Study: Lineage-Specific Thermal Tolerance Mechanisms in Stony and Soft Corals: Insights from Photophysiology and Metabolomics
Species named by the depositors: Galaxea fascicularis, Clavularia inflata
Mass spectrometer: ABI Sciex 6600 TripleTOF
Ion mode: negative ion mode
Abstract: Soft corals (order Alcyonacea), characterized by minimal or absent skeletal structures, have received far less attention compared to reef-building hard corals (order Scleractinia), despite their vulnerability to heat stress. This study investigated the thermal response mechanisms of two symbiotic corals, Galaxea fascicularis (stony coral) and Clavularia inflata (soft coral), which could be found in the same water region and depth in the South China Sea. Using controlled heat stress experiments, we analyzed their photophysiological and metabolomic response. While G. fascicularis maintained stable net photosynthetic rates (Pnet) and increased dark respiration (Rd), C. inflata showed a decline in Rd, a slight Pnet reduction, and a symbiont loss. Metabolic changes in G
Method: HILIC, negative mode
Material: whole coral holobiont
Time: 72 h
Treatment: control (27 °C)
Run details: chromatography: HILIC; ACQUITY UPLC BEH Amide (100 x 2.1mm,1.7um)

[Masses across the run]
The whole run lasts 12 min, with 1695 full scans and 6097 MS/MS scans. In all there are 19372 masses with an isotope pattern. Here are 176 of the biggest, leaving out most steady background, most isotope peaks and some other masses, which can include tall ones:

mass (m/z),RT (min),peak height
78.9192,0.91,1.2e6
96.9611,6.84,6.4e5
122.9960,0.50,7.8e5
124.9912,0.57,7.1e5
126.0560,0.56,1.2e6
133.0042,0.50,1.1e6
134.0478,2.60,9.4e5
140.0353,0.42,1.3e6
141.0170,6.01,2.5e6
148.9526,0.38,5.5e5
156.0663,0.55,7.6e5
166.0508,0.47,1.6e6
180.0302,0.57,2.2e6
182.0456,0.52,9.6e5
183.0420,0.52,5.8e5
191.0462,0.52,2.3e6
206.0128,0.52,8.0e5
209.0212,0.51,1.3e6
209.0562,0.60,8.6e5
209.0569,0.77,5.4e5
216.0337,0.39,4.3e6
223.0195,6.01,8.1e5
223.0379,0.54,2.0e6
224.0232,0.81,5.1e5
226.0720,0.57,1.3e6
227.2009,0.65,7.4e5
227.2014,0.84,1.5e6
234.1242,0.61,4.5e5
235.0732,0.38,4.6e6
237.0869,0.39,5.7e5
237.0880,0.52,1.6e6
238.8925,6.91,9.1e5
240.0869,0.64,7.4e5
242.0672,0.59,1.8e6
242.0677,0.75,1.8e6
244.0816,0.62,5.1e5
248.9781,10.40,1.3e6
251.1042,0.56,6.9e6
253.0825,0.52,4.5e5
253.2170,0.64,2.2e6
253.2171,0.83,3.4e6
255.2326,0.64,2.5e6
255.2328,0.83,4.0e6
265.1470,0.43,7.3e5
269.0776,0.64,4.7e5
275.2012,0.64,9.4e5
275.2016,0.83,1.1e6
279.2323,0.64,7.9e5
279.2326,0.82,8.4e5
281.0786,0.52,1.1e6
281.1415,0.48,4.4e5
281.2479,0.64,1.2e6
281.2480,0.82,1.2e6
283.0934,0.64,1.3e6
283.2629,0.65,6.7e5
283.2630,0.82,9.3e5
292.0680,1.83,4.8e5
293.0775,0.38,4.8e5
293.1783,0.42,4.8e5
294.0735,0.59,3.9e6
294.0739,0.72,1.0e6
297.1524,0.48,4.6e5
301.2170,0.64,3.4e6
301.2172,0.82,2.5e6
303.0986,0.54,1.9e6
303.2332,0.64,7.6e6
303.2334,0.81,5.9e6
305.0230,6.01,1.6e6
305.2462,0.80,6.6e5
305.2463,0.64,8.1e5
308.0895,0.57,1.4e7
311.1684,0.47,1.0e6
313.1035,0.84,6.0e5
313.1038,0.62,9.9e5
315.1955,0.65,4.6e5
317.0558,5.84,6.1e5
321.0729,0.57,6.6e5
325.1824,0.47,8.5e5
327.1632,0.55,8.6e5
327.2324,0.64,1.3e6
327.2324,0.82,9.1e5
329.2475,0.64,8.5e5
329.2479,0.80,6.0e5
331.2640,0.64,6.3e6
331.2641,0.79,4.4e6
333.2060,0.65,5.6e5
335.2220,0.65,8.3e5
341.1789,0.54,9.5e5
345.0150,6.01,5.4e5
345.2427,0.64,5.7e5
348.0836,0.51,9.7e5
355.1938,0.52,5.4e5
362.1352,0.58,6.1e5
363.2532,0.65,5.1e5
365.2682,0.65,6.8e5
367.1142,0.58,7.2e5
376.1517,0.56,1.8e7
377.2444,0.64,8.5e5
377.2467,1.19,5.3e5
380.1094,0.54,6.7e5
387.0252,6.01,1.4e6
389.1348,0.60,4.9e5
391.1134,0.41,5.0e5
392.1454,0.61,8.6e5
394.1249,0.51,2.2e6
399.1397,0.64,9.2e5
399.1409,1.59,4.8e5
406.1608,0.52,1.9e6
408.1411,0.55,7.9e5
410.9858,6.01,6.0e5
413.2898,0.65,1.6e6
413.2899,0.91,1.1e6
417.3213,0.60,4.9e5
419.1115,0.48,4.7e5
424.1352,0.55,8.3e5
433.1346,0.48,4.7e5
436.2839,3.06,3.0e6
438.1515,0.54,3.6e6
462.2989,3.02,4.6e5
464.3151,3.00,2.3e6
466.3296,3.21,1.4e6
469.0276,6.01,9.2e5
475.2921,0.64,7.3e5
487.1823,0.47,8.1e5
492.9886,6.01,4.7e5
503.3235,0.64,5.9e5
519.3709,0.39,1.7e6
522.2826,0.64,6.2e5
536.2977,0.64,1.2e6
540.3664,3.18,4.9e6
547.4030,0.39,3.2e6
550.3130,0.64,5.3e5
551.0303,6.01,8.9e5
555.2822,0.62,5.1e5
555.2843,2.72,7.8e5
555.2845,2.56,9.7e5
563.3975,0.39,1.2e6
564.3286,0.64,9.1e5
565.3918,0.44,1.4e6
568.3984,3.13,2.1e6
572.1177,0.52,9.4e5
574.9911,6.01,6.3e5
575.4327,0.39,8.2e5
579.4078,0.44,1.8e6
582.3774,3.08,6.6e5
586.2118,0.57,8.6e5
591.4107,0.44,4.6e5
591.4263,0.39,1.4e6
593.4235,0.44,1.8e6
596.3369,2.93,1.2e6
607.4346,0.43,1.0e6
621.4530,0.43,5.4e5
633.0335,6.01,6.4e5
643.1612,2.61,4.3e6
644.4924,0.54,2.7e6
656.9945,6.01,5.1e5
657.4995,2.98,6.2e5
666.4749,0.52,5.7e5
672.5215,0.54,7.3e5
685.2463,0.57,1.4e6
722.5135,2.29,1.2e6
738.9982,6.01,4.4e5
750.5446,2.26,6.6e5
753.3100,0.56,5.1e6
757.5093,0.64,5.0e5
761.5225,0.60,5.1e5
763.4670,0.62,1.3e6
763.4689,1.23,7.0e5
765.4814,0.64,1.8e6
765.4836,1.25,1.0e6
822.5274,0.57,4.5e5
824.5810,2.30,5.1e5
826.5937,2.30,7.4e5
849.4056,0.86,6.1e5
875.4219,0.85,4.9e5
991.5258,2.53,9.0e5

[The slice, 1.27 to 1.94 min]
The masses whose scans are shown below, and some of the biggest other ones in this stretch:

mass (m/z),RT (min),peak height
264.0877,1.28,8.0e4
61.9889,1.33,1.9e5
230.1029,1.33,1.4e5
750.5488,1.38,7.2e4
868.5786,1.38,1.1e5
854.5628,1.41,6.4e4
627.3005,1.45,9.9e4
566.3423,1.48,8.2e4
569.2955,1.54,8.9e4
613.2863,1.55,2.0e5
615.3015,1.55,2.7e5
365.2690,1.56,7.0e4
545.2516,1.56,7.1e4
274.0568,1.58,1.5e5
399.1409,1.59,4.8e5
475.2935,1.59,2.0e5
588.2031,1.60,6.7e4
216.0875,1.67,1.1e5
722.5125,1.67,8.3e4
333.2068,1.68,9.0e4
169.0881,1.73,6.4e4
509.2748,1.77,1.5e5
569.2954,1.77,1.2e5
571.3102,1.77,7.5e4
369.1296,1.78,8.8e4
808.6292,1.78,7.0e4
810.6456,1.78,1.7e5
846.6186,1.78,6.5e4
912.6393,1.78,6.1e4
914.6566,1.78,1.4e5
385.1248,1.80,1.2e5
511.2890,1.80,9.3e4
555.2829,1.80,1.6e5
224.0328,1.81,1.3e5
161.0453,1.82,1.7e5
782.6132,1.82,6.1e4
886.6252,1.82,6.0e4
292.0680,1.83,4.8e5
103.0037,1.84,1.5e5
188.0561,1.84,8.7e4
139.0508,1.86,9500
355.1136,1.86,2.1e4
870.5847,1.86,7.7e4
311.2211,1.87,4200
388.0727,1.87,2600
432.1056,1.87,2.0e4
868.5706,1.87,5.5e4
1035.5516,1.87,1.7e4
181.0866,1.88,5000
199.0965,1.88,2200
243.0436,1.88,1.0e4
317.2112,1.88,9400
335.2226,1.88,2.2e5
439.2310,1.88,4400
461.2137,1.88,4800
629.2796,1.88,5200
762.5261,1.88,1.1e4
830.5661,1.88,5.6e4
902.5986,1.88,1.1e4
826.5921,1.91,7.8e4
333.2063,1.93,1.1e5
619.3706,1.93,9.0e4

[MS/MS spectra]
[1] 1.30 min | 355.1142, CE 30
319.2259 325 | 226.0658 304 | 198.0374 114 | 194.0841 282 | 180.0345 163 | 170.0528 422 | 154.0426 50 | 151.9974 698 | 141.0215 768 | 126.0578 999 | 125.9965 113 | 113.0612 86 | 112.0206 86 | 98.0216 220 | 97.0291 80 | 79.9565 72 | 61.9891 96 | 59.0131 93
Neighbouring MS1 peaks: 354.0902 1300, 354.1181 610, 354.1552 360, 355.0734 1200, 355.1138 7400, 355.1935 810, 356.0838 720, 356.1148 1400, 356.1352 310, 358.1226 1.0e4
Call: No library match. Formula candidates: C15H19N2O8-, score 0.63. If right, neutral C15H20N2O8, [M-H]-. Low-mass fragments fit 126.0578 C6H8NO2-, 59.0131 C2H3O2-.

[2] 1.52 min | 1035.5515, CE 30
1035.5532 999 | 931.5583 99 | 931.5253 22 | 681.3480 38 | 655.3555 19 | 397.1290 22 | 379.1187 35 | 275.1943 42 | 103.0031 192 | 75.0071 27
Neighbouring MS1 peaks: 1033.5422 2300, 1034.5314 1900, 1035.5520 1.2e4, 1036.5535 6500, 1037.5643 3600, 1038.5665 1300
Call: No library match. Formula: undetermined. Low-mass fragments fit 103.0031 C3H3O4-, 75.0071 C2H3O3-.

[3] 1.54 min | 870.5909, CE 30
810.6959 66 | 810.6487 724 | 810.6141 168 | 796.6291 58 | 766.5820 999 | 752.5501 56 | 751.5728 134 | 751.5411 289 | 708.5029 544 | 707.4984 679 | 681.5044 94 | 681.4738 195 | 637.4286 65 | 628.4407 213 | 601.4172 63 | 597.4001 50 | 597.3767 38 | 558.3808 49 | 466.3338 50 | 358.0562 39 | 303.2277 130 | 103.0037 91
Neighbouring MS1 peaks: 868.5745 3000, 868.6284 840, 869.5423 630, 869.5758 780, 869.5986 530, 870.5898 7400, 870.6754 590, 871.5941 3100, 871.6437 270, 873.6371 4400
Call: Best ion formula, uncertain: C47H85NO11P-. Another ion of the same compound would help confirm this.

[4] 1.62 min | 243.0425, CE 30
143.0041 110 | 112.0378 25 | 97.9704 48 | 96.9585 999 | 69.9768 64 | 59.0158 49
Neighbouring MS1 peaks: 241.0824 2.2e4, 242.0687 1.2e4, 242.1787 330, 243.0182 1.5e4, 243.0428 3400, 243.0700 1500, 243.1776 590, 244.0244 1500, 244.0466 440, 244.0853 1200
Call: Reads as inorganic or metal-containing ion. The spectrum may be mixed.

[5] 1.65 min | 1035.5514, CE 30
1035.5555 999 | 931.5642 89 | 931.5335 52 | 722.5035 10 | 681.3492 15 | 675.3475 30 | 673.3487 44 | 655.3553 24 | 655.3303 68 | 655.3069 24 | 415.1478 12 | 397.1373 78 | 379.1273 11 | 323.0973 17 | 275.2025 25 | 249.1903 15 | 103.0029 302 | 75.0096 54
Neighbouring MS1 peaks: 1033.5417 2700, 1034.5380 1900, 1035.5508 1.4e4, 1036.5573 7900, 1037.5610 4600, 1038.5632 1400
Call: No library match. Formula: undetermined. Low-mass fragments fit 103.0029 C3H3O4-, 75.0096 C2H3O3-.

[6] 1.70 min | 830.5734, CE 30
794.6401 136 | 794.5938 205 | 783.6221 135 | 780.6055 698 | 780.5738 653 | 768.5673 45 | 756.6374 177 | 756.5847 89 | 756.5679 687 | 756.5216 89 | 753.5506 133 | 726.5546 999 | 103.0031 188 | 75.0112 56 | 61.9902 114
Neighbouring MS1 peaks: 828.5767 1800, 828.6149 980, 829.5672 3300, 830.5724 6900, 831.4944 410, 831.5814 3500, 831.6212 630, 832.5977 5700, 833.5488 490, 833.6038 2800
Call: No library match. Formula: undetermined. Neutral losses: HCl to 794.5938, C2H2O3 to 756.5679. Low-mass fragments fit 103.0031 C3H3O4-.

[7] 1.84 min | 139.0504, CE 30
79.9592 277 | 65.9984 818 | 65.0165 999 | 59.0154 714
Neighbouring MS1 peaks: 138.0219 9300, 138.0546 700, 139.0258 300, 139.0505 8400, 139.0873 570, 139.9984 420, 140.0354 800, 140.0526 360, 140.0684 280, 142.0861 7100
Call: Best ion formula, uncertain: C6H7N2O2-.

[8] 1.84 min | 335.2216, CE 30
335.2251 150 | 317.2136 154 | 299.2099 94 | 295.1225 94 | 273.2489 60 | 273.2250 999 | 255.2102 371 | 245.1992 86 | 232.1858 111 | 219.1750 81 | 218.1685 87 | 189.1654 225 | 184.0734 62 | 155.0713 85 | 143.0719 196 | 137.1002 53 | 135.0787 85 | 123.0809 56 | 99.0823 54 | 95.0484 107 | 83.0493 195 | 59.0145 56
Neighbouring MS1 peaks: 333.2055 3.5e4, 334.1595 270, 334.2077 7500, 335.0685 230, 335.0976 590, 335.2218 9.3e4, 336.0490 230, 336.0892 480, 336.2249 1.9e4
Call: Composition C20H31O4-; not identified further.

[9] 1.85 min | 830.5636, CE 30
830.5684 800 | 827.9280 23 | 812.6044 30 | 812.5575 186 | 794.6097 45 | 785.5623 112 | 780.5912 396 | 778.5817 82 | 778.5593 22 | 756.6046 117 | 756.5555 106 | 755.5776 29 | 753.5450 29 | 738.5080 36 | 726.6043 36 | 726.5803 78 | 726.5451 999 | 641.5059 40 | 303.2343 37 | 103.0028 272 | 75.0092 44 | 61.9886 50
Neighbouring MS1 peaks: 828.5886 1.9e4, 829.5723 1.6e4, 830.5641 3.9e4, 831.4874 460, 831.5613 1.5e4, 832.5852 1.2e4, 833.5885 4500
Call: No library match. Formula: undetermined. Neutral losses: H2O to 812.5575. Low-mass fragments fit 103.0028 C3H3O4-.

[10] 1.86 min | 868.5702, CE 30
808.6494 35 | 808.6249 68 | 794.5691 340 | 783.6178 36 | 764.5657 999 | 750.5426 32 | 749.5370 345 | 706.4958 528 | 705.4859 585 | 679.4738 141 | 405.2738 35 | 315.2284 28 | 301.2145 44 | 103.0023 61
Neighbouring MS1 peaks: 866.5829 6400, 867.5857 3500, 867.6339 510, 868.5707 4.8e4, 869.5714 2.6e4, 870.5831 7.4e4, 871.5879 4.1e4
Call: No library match. Formula: undetermined. Neutral losses: C2H2O3 to 794.5691. Low-mass fragments fit 103.0023 C3H3O4-.

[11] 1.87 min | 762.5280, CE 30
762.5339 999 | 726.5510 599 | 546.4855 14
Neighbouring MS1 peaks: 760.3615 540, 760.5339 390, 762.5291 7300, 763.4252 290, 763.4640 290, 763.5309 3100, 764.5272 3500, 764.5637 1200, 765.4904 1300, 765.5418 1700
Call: Probably HexCer 35:2;O3, C41H77NO9, as [M+Cl]-. Another ion of the same compound would help confirm this.

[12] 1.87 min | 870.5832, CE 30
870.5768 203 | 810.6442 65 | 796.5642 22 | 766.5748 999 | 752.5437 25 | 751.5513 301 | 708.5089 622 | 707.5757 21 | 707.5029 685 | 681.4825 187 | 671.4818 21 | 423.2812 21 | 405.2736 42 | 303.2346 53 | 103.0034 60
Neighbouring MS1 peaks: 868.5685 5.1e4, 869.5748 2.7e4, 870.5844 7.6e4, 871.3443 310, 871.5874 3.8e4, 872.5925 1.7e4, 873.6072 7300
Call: Composition C47H85NO11P-; not identified further. Another ion of the same compound would help confirm this.

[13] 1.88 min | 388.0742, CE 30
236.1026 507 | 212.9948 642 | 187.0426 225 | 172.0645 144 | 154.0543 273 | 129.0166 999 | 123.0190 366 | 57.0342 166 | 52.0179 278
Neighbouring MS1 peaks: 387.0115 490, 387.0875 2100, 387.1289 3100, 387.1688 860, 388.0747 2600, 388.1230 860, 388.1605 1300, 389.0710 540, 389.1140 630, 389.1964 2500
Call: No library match. Formula: undetermined. Low-mass fragments fit 57.0342 C3H5O-, 52.0179 C3H2N-. The spectrum may be mixed.

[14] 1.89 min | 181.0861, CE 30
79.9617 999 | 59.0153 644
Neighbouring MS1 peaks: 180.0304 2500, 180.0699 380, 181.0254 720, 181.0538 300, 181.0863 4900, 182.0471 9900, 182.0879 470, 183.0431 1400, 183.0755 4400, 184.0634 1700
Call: Best ion formula, uncertain: C10H13O3-. Another ion of the same compound would help confirm this. Some main peaks are unassigned, so the spectrum may be mixed.

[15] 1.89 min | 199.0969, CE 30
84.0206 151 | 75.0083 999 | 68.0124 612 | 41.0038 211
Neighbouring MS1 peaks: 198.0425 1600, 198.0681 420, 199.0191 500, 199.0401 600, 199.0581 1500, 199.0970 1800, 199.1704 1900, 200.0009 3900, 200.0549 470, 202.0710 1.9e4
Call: Best ion formula, uncertain: C10H15O4-. The spectrum may be mixed.

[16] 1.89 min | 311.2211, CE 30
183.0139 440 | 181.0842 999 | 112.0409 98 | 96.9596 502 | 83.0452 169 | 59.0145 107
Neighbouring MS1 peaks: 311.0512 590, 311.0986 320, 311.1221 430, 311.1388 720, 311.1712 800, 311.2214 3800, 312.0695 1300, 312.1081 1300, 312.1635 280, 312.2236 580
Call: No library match. Formula: undetermined. Low-mass fragments fit 59.0145 C2H3O2-.

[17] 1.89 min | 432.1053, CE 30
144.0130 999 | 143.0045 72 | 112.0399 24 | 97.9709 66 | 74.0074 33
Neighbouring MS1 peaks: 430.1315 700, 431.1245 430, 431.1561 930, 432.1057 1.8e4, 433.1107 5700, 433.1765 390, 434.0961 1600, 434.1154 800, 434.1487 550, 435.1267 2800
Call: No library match. Formula candidates: C20H22N3O4S2-, score 0.40; C16H22N3O9S-, score 0.11.

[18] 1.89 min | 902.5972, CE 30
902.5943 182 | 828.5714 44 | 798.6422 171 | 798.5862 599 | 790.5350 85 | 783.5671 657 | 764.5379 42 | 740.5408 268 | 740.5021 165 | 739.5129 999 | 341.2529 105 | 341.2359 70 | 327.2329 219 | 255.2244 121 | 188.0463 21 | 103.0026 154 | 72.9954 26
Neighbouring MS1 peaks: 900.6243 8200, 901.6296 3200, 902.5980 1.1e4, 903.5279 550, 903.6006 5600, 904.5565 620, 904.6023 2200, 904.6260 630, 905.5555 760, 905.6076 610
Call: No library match. Formula: undetermined. Neutral losses: C6H10O5 to 740.5408. Low-mass fragments fit 103.0026 C3H3O4-.

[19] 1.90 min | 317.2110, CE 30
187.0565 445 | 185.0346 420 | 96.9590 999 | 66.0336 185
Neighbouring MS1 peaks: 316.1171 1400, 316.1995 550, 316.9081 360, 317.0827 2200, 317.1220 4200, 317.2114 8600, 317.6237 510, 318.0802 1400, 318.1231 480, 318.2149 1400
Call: Appears at about the same time as scan 8, whose fragments include this mass, so it may be a piece broken off in the ion source. Without that clue: Composition C20H29O3-; not identified further. This scan alone may not settle the call. Some main peaks are unassigned, so the spectrum may be mixed.

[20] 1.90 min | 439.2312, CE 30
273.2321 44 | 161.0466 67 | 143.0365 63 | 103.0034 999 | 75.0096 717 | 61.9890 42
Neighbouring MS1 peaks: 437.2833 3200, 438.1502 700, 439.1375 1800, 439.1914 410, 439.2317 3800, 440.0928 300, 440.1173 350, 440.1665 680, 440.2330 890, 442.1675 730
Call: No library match. Formula: undetermined. Low-mass fragments fit 103.0034 C3H3O4-, 75.0096 C2H3O3-.

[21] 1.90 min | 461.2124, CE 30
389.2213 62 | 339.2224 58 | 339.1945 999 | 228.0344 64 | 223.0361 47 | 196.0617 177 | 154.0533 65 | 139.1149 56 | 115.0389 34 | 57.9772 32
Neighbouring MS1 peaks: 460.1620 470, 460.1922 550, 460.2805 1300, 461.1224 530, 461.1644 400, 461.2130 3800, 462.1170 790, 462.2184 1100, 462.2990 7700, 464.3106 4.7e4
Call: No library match. Formula candidates: C20H33N2O10-, score 0.21.

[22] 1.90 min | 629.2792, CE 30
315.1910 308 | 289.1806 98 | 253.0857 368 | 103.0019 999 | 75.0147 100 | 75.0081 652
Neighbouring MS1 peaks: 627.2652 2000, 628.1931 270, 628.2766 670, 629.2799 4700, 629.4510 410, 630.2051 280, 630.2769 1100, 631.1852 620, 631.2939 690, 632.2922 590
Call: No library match. Formula: undetermined. Low-mass fragments fit 103.0019 C3H3O4-, 75.0081 C2H3O3-.

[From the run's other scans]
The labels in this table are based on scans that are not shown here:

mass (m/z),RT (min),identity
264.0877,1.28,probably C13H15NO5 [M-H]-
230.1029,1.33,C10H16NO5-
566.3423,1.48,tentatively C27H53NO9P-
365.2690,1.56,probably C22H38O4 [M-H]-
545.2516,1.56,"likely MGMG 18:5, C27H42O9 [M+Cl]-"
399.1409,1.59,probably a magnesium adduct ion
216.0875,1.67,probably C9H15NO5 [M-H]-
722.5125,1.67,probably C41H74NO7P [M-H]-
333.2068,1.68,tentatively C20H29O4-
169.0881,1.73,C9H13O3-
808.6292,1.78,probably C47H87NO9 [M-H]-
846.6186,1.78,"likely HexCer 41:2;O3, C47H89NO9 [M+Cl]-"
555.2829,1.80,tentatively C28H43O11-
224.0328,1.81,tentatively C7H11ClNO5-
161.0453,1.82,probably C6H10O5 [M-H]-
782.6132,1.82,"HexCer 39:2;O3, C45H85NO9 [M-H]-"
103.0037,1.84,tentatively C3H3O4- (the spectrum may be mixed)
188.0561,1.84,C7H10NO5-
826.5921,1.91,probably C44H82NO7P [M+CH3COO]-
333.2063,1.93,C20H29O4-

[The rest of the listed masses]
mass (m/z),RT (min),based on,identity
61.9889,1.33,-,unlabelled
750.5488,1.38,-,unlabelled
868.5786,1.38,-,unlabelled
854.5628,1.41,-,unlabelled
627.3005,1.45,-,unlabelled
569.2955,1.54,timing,probably [M+CH3COO]- of the molecule that gives 545.2516 (likely MGMG 18:5)
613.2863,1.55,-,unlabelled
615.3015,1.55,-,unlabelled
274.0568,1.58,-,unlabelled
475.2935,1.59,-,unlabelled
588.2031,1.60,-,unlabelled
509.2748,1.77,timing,probably [M-H]- of the molecule that gives 555.2829 (tentatively C27H42O9)
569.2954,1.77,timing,probably [M+CH3COO]- of the molecule that gives 555.2829 (tentatively C27H42O9)
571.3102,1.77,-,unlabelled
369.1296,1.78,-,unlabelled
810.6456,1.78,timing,probably [M-H]- of the molecule that gives 846.6186 (likely HexCer 41:2;O3)
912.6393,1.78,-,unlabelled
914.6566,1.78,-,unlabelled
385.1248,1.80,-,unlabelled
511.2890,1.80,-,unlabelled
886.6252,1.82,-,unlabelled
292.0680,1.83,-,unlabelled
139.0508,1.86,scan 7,tentatively C6H7N2O2-
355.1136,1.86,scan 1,unlabelled
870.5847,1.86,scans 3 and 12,tentatively C47H85NO11P-
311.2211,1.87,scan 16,unlabelled
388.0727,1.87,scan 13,unlabelled
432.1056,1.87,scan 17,unlabelled
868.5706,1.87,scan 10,unlabelled
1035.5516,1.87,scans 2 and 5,unlabelled
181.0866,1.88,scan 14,tentatively C10H13O3- (the spectrum may be mixed)
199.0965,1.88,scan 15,tentatively C10H15O4- (the spectrum may be mixed)
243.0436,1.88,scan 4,probably an inorganic or metal-containing ion
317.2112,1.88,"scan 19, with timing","C20H29O3-, probably an in-source fragment of the molecule that gives 335.2226 (C20H31O4-)"
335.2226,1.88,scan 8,C20H31O4-
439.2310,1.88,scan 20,unlabelled
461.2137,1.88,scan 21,unlabelled
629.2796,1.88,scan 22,unlabelled
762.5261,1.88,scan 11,"likely HexCer 35:2;O3, C41H77NO9 [M+Cl]-"
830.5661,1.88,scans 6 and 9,unlabelled
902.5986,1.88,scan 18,unlabelled
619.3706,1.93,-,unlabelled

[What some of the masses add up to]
- At 1.56 min, 2 masses probably come from one molecule, likely MGMG 18:5 (C27H42O9): 545.2516 [M+Cl]- and 569.2955 [M+CH3COO]-.
- At 1.78 min, 2 masses probably come from one molecule, likely HexCer 41:2;O3 (C47H89NO9): 846.6186 [M+Cl]- and 810.6456 [M-H]-.
- At 1.80 min, 3 masses probably come from one molecule, C27H42O9: 555.2829 [M+HCOO]-, 509.2748 [M-H]- and 569.2954 [M+CH3COO]-.